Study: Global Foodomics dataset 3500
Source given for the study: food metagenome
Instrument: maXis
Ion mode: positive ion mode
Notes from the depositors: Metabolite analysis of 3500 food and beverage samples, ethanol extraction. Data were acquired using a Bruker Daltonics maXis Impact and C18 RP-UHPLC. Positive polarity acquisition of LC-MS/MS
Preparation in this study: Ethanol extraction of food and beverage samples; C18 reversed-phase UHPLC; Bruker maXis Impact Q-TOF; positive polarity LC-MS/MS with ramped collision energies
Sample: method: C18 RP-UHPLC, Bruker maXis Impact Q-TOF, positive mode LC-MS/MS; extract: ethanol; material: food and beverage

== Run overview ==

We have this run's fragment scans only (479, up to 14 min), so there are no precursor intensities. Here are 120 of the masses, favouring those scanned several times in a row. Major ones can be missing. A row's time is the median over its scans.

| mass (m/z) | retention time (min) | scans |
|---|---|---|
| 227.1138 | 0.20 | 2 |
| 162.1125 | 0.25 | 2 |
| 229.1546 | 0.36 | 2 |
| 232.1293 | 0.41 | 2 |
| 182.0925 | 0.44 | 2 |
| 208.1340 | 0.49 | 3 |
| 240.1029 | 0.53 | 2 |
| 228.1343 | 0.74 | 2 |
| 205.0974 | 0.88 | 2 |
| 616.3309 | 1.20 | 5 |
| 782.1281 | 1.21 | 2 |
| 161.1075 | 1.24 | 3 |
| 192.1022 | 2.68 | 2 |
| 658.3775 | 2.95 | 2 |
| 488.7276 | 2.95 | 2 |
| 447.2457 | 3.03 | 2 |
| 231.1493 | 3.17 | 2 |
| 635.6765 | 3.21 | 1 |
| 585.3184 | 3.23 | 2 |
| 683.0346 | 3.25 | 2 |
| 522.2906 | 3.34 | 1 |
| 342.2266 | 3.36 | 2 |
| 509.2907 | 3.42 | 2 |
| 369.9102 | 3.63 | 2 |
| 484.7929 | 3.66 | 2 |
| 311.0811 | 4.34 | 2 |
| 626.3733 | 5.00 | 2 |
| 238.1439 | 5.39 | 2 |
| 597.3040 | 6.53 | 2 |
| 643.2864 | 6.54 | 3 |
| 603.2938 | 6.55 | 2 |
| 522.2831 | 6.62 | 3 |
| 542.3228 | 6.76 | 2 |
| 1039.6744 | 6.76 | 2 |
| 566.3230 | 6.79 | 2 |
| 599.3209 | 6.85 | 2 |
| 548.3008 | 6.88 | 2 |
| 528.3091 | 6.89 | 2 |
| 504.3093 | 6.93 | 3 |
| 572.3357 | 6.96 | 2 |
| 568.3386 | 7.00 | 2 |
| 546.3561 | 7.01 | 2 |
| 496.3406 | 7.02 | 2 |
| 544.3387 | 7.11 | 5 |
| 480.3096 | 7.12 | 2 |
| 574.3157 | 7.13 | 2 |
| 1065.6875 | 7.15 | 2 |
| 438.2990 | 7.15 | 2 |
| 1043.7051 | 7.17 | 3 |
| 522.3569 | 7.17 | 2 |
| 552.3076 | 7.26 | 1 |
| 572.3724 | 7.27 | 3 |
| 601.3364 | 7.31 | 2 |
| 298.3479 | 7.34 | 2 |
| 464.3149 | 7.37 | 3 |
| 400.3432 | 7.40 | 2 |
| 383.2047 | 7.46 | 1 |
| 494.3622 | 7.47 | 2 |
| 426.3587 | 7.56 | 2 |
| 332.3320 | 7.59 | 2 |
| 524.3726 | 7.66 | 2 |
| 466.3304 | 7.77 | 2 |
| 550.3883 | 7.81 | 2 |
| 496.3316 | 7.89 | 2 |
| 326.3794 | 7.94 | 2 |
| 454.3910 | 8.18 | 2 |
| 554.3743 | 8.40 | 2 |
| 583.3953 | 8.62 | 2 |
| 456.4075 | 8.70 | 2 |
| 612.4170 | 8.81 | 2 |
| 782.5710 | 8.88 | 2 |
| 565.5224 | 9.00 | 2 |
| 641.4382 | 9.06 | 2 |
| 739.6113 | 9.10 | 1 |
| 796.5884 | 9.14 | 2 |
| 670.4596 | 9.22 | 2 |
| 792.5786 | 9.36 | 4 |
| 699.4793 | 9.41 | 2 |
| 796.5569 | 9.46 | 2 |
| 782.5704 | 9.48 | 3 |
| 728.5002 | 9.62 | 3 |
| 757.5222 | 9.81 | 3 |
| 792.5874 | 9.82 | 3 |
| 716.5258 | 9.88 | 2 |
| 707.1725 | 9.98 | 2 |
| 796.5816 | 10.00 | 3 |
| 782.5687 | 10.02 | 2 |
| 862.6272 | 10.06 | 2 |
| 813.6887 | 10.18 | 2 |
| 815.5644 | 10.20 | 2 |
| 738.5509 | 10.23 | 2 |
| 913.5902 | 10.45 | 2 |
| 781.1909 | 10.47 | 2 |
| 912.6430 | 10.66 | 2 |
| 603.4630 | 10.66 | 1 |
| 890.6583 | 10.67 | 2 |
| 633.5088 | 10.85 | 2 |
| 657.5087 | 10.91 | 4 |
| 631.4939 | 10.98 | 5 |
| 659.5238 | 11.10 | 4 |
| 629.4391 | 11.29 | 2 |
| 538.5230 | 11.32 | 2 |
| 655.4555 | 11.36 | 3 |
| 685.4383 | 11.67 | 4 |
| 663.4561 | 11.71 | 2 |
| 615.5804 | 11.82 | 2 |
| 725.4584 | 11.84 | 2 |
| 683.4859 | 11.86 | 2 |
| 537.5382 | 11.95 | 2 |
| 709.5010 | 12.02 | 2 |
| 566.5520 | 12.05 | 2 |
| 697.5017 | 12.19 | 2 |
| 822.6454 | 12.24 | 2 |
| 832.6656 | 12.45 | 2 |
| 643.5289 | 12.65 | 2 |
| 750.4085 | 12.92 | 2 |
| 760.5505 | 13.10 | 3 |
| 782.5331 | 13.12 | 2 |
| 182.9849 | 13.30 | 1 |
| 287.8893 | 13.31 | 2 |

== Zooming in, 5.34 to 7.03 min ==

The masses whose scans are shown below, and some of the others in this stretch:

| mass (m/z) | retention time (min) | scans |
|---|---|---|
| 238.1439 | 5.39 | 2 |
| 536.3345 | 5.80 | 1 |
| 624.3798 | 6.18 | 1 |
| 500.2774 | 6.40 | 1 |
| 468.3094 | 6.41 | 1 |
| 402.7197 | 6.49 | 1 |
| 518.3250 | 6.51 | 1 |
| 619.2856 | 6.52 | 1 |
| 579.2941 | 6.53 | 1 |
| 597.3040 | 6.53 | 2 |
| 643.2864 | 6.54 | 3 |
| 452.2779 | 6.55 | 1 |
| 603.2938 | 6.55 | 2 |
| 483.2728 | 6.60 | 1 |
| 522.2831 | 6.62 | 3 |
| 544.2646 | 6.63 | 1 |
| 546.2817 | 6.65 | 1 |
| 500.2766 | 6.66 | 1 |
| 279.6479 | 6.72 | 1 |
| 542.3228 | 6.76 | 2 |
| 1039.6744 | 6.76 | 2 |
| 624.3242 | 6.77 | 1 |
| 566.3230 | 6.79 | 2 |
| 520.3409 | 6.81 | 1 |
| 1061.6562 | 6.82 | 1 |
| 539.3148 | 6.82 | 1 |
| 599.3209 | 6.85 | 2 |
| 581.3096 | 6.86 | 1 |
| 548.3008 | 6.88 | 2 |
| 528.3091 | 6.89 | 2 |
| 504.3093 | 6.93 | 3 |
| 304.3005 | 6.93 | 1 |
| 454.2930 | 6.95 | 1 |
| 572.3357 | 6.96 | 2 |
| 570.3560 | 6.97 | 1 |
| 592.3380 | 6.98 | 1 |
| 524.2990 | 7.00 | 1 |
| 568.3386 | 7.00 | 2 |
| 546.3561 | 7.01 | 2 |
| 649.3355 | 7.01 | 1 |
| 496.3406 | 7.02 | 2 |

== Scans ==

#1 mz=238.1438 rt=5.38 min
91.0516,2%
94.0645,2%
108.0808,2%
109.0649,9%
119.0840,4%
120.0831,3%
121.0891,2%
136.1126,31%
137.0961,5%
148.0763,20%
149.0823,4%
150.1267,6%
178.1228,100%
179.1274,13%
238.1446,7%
Likely formula C13H19NO3 ([M+H]+, ion C13H20NO3+).
Peak assignments: 109.0649 = C7H9O+; 136.1126 = C9H14N+; 137.0961 = C9H13O+; 148.0763 = C9H10NO+ (C4H10O2 lost); 178.1228 = C11H16NO+ (C2H4O2 lost); 238.1446 = C13H20NO3+ precursor

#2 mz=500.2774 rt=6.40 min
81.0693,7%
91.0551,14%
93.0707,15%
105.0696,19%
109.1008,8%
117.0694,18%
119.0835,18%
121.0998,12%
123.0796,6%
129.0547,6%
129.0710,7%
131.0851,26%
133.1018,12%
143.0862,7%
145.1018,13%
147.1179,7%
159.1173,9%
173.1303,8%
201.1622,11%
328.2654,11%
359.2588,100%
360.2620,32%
Lipid: LPE 20:5 (C25H42NO7P, [M+H]+).
Peak assignments: 81.0693 = C6H9+; 91.0551 = C7H7+; 93.0707 = C7H9+; 105.0696 = C8H9+; 109.1008 = C8H13+; 117.0694 = C9H9+; 129.0547 = C6H9O3+; 129.0710 = C10H9+; 131.0851 = C10H11+; 133.1018 = C10H13+; 143.0862 = C11H11+; 145.1018 = C11H13+; 147.1179 = C11H15+; 159.1173 = C12H15+; 328.2654 = C22H34NO+; 359.2588 = C23H35O3+

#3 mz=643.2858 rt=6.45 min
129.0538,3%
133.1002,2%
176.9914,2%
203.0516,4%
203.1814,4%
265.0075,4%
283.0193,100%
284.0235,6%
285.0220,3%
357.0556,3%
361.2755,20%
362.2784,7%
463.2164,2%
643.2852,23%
[M+Na]+ of LPI 20:4, C29H49O12P.
Peak assignments: 265.0075 = C6H11NaO8P+; 283.0193 = C6H13NaO9P+; 361.2755 = C23H37O3+; 643.2852 = C29H49NaO12P+ precursor

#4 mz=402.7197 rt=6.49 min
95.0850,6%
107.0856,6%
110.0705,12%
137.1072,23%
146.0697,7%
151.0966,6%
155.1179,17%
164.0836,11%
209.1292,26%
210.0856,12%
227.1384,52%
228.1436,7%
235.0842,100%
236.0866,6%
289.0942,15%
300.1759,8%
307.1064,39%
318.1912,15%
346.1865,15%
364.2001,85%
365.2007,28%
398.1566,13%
By mass alone: 137.1072 C8H13N2+, 107.0856 C8H11+, 95.0850 C7H11+. No confident formula. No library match.

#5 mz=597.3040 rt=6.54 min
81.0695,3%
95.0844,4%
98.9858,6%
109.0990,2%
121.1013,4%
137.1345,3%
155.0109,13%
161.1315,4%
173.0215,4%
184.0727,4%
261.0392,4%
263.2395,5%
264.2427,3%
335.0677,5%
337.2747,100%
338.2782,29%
A weak lead: LPI 18:2, C27H49O12P, [M+H]+.
Peak assignments: 155.0109 = C3H8O5P+; 173.0215 = C3H10O6P+; 261.0392 = C13H9O6+; 337.2747 = C21H37O3+

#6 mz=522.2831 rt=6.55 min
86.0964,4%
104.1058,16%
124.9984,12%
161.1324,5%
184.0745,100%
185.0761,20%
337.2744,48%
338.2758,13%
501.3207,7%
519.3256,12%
Likely the lipid LPS 18:2 (C24H44NO9P, [M+H]+). A better scan would help confirm this.
Peak assignments: 86.0964 = C5H12N+; 161.1324 = C12H17+; 337.2744 = C21H37O3+

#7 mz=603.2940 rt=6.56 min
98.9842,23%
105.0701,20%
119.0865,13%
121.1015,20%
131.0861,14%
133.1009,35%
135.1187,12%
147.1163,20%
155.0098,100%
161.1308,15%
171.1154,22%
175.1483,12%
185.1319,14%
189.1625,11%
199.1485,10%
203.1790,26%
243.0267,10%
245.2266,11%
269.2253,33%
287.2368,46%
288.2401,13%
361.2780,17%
Best ion formula, uncertain: C29H48O11P+.
Peak assignments: 98.9842 = H4O4P+; 105.0701 = C8H9+; 119.0865 = C9H11+; 121.1015 = C9H13+; 131.0861 = C10H11+; 133.1009 = C10H13+; 147.1163 = C11H15+; 155.0098 = C3H8O5P+; 175.1483 = C13H19+; 185.1319 = C14H17+; 199.1485 = C15H19+; 203.1790 = C15H23+; 243.0267 = C6H12O8P+; 245.2266 = C18H29+; 269.2253 = C20H29+; 287.2368 = C20H31O+

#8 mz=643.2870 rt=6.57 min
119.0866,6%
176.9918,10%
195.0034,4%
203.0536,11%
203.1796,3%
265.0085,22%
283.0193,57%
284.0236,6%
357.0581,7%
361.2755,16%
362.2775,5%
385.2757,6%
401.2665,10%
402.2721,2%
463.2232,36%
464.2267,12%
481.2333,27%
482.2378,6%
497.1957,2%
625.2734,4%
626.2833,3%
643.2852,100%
A weak lead: LPI 20:4, C29H49O12P, [M+Na]+.
Peak assignments: 119.0866 = C9H11+; 176.9918 = C3H7NaO5P+; 195.0034 = C3H9NaO6P+; 203.0536 = C6H12NaO6+; 203.1796 = C15H23+; 265.0085 = C6H11NaO8P+; 283.0193 = C6H13NaO9P+; 357.0581 = C11H18O11P+; 361.2755 = C23H37O3+; 385.2757 = C25H37O3+; 463.2232 = C23H37NaO6P+; 481.2333 = C23H39NaO7P+; 625.2734 = C29H47NaO11P+ (H2O lost); 643.2852 = C29H49NaO12P+ precursor

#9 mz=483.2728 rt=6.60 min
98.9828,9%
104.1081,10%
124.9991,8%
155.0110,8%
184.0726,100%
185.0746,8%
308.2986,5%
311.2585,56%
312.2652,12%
Ranked ion formulas (unconfirmed): C27H40NaO6+ 0.16. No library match.

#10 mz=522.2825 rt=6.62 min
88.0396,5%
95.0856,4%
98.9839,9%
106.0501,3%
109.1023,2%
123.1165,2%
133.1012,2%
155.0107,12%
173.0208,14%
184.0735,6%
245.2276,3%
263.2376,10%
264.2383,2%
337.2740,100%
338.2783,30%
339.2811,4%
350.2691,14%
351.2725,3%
Likely the lipid LPS 18:2 (C24H44NO9P, [M+H]+).
Peak assignments: 88.0396 = C3H6NO2+; 95.0856 = C7H11+; 98.9839 = H4O4P+; 155.0107 = C3H8O5P+; 173.0208 = C3H10O6P+; 263.2376 = C18H31O+; 337.2740 = C21H37O3+; 350.2691 = C21H36NO3+

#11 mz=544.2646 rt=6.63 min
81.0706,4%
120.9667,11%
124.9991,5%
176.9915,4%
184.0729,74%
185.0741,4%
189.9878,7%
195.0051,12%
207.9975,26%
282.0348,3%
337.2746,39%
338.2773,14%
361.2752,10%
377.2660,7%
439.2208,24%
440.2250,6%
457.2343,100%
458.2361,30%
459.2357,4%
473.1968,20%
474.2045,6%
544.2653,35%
Appears at about the same time as scan 6, and together they fit one molecule, C24H44NO9P, as [M+H]+ there and [M+Na]+ here. A weak lead: LPS 18:2, C24H44NO9P, [M+Na]+.
Peak assignments: 189.9878 = C3H6NNaO5P+; 207.9975 = C3H8NNaO6P+; 337.2746 = C21H37O3+; 361.2752 = C23H37O3+; 377.2660 = C21H38NaO4+; 544.2653 = C24H44NNaO9P+ precursor

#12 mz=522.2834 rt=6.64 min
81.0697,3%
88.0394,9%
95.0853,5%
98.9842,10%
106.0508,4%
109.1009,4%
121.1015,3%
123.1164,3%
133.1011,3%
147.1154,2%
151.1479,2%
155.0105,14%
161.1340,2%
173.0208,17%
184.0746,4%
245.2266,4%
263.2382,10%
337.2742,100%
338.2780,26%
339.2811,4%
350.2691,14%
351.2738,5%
Likely the lipid LPS 18:2 (C24H44NO9P, [M+H]+).
Peak assignments: 88.0394 = C3H6NO2+; 95.0853 = C7H11+; 98.9842 = H4O4P+; 106.0508 = C3H8NO3+; 109.1009 = C8H13+; 155.0105 = C3H8O5P+; 173.0208 = C3H10O6P+; 263.2382 = C18H31O+; 337.2742 = C21H37O3+; 350.2691 = C21H36NO3+

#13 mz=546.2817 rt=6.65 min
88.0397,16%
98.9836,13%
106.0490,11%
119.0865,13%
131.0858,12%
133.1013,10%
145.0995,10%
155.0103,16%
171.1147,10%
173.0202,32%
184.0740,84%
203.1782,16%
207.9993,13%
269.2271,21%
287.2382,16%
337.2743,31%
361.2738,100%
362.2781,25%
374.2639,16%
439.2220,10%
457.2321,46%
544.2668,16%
A weak lead: LPS 20:4, C26H44NO9P, [M+H]+.
Peak assignments: 88.0397 = C3H6NO2+; 98.9836 = H4O4P+; 106.0490 = C3H8NO3+; 119.0865 = C9H11+; 131.0858 = C10H11+; 133.1013 = C10H13+; 155.0103 = C3H8O5P+; 173.0202 = C3H10O6P+; 269.2271 = C20H29+; 287.2382 = C20H31O+; 337.2743 = C21H37O3+; 361.2738 = C23H37O3+

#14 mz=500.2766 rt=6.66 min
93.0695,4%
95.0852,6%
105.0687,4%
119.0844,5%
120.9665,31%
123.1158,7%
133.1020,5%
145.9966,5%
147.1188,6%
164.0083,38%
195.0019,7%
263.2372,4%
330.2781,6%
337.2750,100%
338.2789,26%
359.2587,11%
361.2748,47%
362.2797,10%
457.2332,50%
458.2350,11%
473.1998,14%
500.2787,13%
A weak lead: LPE 18:2, C23H44NO7P, [M+Na]+.
Peak assignments: 93.0695 = C7H9+; 95.0852 = C7H11+; 133.1020 = C10H13+; 164.0083 = C2H8NNaO4P+; 263.2372 = C18H31O+; 337.2750 = C21H37O3+; 457.2332 = C21H39NaO7P+ (C2H5N lost); 500.2787 = C23H44NNaO7P+ precursor

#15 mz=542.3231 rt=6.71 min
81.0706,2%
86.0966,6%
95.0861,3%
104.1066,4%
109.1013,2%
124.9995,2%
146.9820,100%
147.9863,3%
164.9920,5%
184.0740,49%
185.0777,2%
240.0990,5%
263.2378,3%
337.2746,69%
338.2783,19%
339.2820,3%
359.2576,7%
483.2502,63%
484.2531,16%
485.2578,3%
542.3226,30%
Likely formula C26H50NO7P ([M+Na]+, ion C26H50NNaO7P+). Class: Glycerophospholipids.
Peak assignments: 86.0966 = C5H12N+; 146.9820 = C2H5NaO4P+; 164.9920 = C2H7NaO5P+; 337.2746 = C21H37O3+; 483.2502 = C23H41NaO7P+ (C3H9N lost); 542.3226 = C26H50NNaO7P+ precursor

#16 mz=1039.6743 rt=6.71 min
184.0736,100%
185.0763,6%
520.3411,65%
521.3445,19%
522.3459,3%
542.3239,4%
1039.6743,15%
Comes out with scan 15, and the two masses fit one molecule, C26H50NO7P, as [M+Na]+ there and [2M+H]+ here. That would make the ion C52H101N2O14P2+.

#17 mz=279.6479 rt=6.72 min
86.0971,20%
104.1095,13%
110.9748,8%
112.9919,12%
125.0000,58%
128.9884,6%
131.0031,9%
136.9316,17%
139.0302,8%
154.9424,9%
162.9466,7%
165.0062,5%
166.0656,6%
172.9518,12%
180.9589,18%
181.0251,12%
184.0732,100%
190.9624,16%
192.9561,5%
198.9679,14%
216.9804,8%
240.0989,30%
Likely inorganic or metal-containing ion. A better scan would help confirm this.

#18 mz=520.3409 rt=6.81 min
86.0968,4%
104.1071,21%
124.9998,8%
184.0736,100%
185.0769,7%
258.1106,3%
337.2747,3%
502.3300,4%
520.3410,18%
Comes out with scan 15, and the two masses fit one molecule, C26H50NO7P, as [M+Na]+ there and [M+H]+ here. Level 3: LPC 18:2 | C26H50NO7P | [M+H]+. The chain is known only by its carbons and double bonds.
Peak assignments: 86.0968 = C5H12N+; 104.1071 = C5H14NO+; 124.9998 = C2H6O4P+; 502.3300 = C26H49NO6P+ (H2O lost); 520.3410 = C26H51NO7P+ precursor

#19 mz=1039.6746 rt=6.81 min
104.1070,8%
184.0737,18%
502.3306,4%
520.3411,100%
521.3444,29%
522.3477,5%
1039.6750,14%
Elutes with scan 18, and together they fit one molecule, C26H50NO7P, as [M+H]+ there and [2M+H]+ here. That would make the ion C52H101N2O14P2+.

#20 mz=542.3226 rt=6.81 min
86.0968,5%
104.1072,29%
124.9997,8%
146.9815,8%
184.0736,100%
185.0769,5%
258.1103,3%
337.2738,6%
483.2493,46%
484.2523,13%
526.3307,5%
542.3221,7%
Appears at about the same time as scan 18, and the two masses fit one molecule, C26H50NO7P, as [M+H]+ there and [M+Na]+ here. So this ion is probably C26H50NNaO7P+.
Peak assignments: 86.0968 = C5H12N+; 104.1072 = C5H14NO+; 146.9815 = C2H5NaO4P+; 337.2738 = C21H37O3+; 483.2493 = C23H41NaO7P+ (C3H9N lost); 542.3221 = C26H50NNaO7P+ precursor

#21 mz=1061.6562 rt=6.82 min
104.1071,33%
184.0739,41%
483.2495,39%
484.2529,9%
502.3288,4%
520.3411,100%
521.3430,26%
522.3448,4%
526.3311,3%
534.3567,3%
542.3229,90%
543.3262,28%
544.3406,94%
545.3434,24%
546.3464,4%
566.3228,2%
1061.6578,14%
Elutes with scan 18, and the two masses fit one molecule, C26H50NO7P, as [M+H]+ there and [2M+Na]+ here. That would make the ion C52H100N2NaO14P2+.

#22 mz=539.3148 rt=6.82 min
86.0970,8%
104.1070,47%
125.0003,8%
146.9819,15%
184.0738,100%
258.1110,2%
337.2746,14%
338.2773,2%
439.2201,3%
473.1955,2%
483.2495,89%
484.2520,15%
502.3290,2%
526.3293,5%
By mass alone: 104.1070 C5H14NO+, 86.0970 C5H12N+. Commonly read as 104.1070 (choline), though other structures fit. No confident formula. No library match.

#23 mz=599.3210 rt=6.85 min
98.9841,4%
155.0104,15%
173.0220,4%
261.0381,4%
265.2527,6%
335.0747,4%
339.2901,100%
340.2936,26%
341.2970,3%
Likely formula C27H51O12P ([M+H]+, ion C27H52O12P+). Class: Glycerophospholipids.
Peak assignments: 98.9841 = H4O4P+; 155.0104 = C3H8O5P+; 265.2527 = C18H33O+; 339.2901 = C21H39O3+

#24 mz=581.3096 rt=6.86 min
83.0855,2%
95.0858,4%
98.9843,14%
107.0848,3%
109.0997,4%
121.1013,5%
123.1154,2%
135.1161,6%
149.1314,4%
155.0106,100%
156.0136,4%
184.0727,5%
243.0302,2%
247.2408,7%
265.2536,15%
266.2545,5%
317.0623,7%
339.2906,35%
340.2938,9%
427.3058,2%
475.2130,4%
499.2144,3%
Elutes with scan 23, and together they fit one molecule, C27H51O12P, as [M+H]+ there and [M+H-H2O]+ here. A weak lead: LPI 18:1, C27H51O12P, [M+H-H2O]+.
Peak assignments: 98.9843 = H4O4P+; 121.1013 = C9H13+; 135.1161 = C10H15+; 155.0106 = C3H8O5P+; 265.2536 = C18H33O+; 317.0623 = C9H18O10P+; 339.2906 = C21H39O3+

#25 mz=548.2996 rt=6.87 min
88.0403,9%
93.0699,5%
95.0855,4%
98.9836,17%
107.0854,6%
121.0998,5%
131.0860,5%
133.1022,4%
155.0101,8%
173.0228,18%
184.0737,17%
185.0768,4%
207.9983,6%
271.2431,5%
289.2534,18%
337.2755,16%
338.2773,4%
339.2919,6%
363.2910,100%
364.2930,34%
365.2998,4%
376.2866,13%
A weak lead: LPS 20:3, C26H46NO9P, [M+H]+.
Peak assignments: 88.0403 = C3H6NO2+; 93.0699 = C7H9+; 95.0855 = C7H11+; 98.9836 = H4O4P+; 107.0854 = C8H11+; 131.0860 = C10H11+; 133.1022 = C10H13+; 155.0101 = C3H8O5P+; 271.2431 = C20H31+; 289.2534 = C20H33O+; 337.2755 = C21H37O3+; 363.2910 = C23H39O3+; 376.2866 = C23H38NO3+

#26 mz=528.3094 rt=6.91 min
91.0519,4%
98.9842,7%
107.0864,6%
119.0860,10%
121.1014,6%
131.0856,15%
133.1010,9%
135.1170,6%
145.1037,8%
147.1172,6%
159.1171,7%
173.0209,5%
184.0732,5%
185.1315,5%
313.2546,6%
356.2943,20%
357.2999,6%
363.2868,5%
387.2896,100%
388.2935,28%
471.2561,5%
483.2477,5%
Ion formula C27H47NO7P+; adduct and structure open. Class: Glycerophospholipids.
Peak assignments: 98.9842 = H4O4P+; 107.0864 = C8H11+; 119.0860 = C9H11+; 121.1014 = C9H13+; 131.0856 = C10H11+; 133.1010 = C10H13+; 135.1170 = C10H15+; 147.1172 = C11H15+; 159.1171 = C12H15+; 173.0209 = C3H10O6P+; 313.2546 = C22H33O+; 356.2943 = C24H38NO+; 387.2896 = C25H39O3+

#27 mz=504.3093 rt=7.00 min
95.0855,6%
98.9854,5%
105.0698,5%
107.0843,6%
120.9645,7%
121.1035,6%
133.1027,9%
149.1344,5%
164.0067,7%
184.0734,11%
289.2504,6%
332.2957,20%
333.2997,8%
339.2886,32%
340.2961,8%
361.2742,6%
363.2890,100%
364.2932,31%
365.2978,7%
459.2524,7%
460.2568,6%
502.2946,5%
Ion formula C25H47NO7P+; adduct and structure open. Class: Glycerophospholipids.
Peak assignments: 95.0855 = C7H11+; 105.0698 = C8H9+; 332.2957 = C22H38NO+; 339.2886 = C21H39O3+; 361.2742 = C23H37O3+; 363.2890 = C23H39O3+; 459.2524 = C23H40O7P+ (C2H7N lost)

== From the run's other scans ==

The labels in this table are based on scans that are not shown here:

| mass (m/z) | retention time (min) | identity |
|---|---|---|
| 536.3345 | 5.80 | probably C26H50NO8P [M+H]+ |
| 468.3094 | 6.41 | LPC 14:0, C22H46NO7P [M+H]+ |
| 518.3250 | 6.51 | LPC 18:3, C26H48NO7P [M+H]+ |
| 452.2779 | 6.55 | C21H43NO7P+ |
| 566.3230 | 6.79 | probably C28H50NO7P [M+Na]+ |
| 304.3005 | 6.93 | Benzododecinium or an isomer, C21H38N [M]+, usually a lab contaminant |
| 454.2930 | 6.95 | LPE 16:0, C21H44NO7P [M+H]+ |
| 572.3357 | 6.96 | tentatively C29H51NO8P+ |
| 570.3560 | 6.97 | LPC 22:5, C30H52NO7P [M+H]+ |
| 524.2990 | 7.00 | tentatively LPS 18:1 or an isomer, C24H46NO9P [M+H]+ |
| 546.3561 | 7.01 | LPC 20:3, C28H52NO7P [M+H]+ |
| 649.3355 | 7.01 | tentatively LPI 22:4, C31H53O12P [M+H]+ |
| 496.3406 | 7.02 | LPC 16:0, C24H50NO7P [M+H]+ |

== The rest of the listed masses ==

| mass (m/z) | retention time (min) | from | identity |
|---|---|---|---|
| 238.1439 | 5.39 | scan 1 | probably C13H19NO3 [M+H]+ |
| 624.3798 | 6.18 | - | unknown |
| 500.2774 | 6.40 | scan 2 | LPE 20:5, C25H42NO7P [M+H]+ |
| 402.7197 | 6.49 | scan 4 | unknown |
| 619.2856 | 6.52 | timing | probably [M+Na]+ of the molecule that gives 597.3040 (tentatively LPI 18:2) |
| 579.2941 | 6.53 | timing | probably [M+H-H2O]+ of the molecule that gives 597.3040 (tentatively LPI 18:2) |
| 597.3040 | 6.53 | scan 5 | tentatively LPI 18:2, C27H49O12P [M+H]+ |
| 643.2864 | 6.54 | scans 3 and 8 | LPI 20:4, C29H49O12P [M+Na]+ |
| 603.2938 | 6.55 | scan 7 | tentatively C29H48O11P+ |
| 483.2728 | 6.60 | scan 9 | unknown |
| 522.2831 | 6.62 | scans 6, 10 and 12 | likely LPS 18:2, C24H44NO9P [M+H]+ |
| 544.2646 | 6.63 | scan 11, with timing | probably [M+Na]+ of the molecule that gives 522.2831 (likely LPS 18:2) |
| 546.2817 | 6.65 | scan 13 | tentatively LPS 20:4, C26H44NO9P [M+H]+ |
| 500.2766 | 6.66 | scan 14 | tentatively LPE 18:2, C23H44NO7P [M+Na]+ |
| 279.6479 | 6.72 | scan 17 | probably an inorganic or metal-containing ion |
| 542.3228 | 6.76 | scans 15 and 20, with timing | probably [M+Na]+ of the molecule that gives 520.3409 (LPC 18:2) |
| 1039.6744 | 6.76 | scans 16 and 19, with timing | probably [2M+H]+ of the molecule that gives 520.3409 (LPC 18:2) |
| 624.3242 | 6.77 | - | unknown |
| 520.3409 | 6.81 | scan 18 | LPC 18:2, C26H50NO7P [M+H]+ |
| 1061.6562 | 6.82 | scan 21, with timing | probably [2M+Na]+ of the molecule that gives 520.3409 (LPC 18:2) |
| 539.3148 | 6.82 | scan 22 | unknown |
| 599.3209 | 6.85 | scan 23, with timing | probably [M+H]+ of the molecule that gives 581.3096 (tentatively LPI 18:1) |
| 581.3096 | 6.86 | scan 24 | tentatively LPI 18:1, C27H51O12P [M+H-H2O]+ |
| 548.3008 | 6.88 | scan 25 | tentatively LPS 20:3, C26H46NO9P [M+H]+ |
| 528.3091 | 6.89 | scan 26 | C27H47NO7P+ |
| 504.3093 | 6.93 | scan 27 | C25H47NO7P+ |
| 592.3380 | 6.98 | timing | probably [M+Na]+ of the molecule that gives 570.3560 (LPC 22:5) |
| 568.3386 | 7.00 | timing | probably [M+Na]+ of the molecule that gives 546.3561 (LPC 20:3) |

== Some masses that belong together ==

- At 6.53 min, 3 masses probably come from one molecule, tentatively LPI 18:2 (C27H49O12P): 597.3040 [M+H]+, 619.2856 [M+Na]+ and 579.2941 [M+H-H2O]+.
- At 6.62 min, 2 masses probably come from one molecule, likely LPS 18:2 (C24H44NO9P): 522.2831 [M+H]+ and 544.2646 [M+Na]+.
- At 6.81 min, 4 masses probably come from one molecule, LPC 18:2 (C26H50NO7P): 520.3409 [M+H]+, 542.3228 [M+Na]+, 1039.6744 [2M+H]+ and 1061.6562 [2M+Na]+.
- At 6.86 min, 2 masses probably come from one molecule, tentatively LPI 18:1 (C27H51O12P): 581.3096 [M+H-H2O]+ and 599.3209 [M+H]+.
- At 6.97 min, 2 masses probably come from one molecule, LPC 22:5 (C30H52NO7P): 570.3560 [M+H]+ and 592.3380 [M+Na]+.
- At 7.01 min, 2 masses probably come from one molecule, LPC 20:3 (C28H52NO7P): 546.3561 [M+H]+ and 568.3386 [M+Na]+.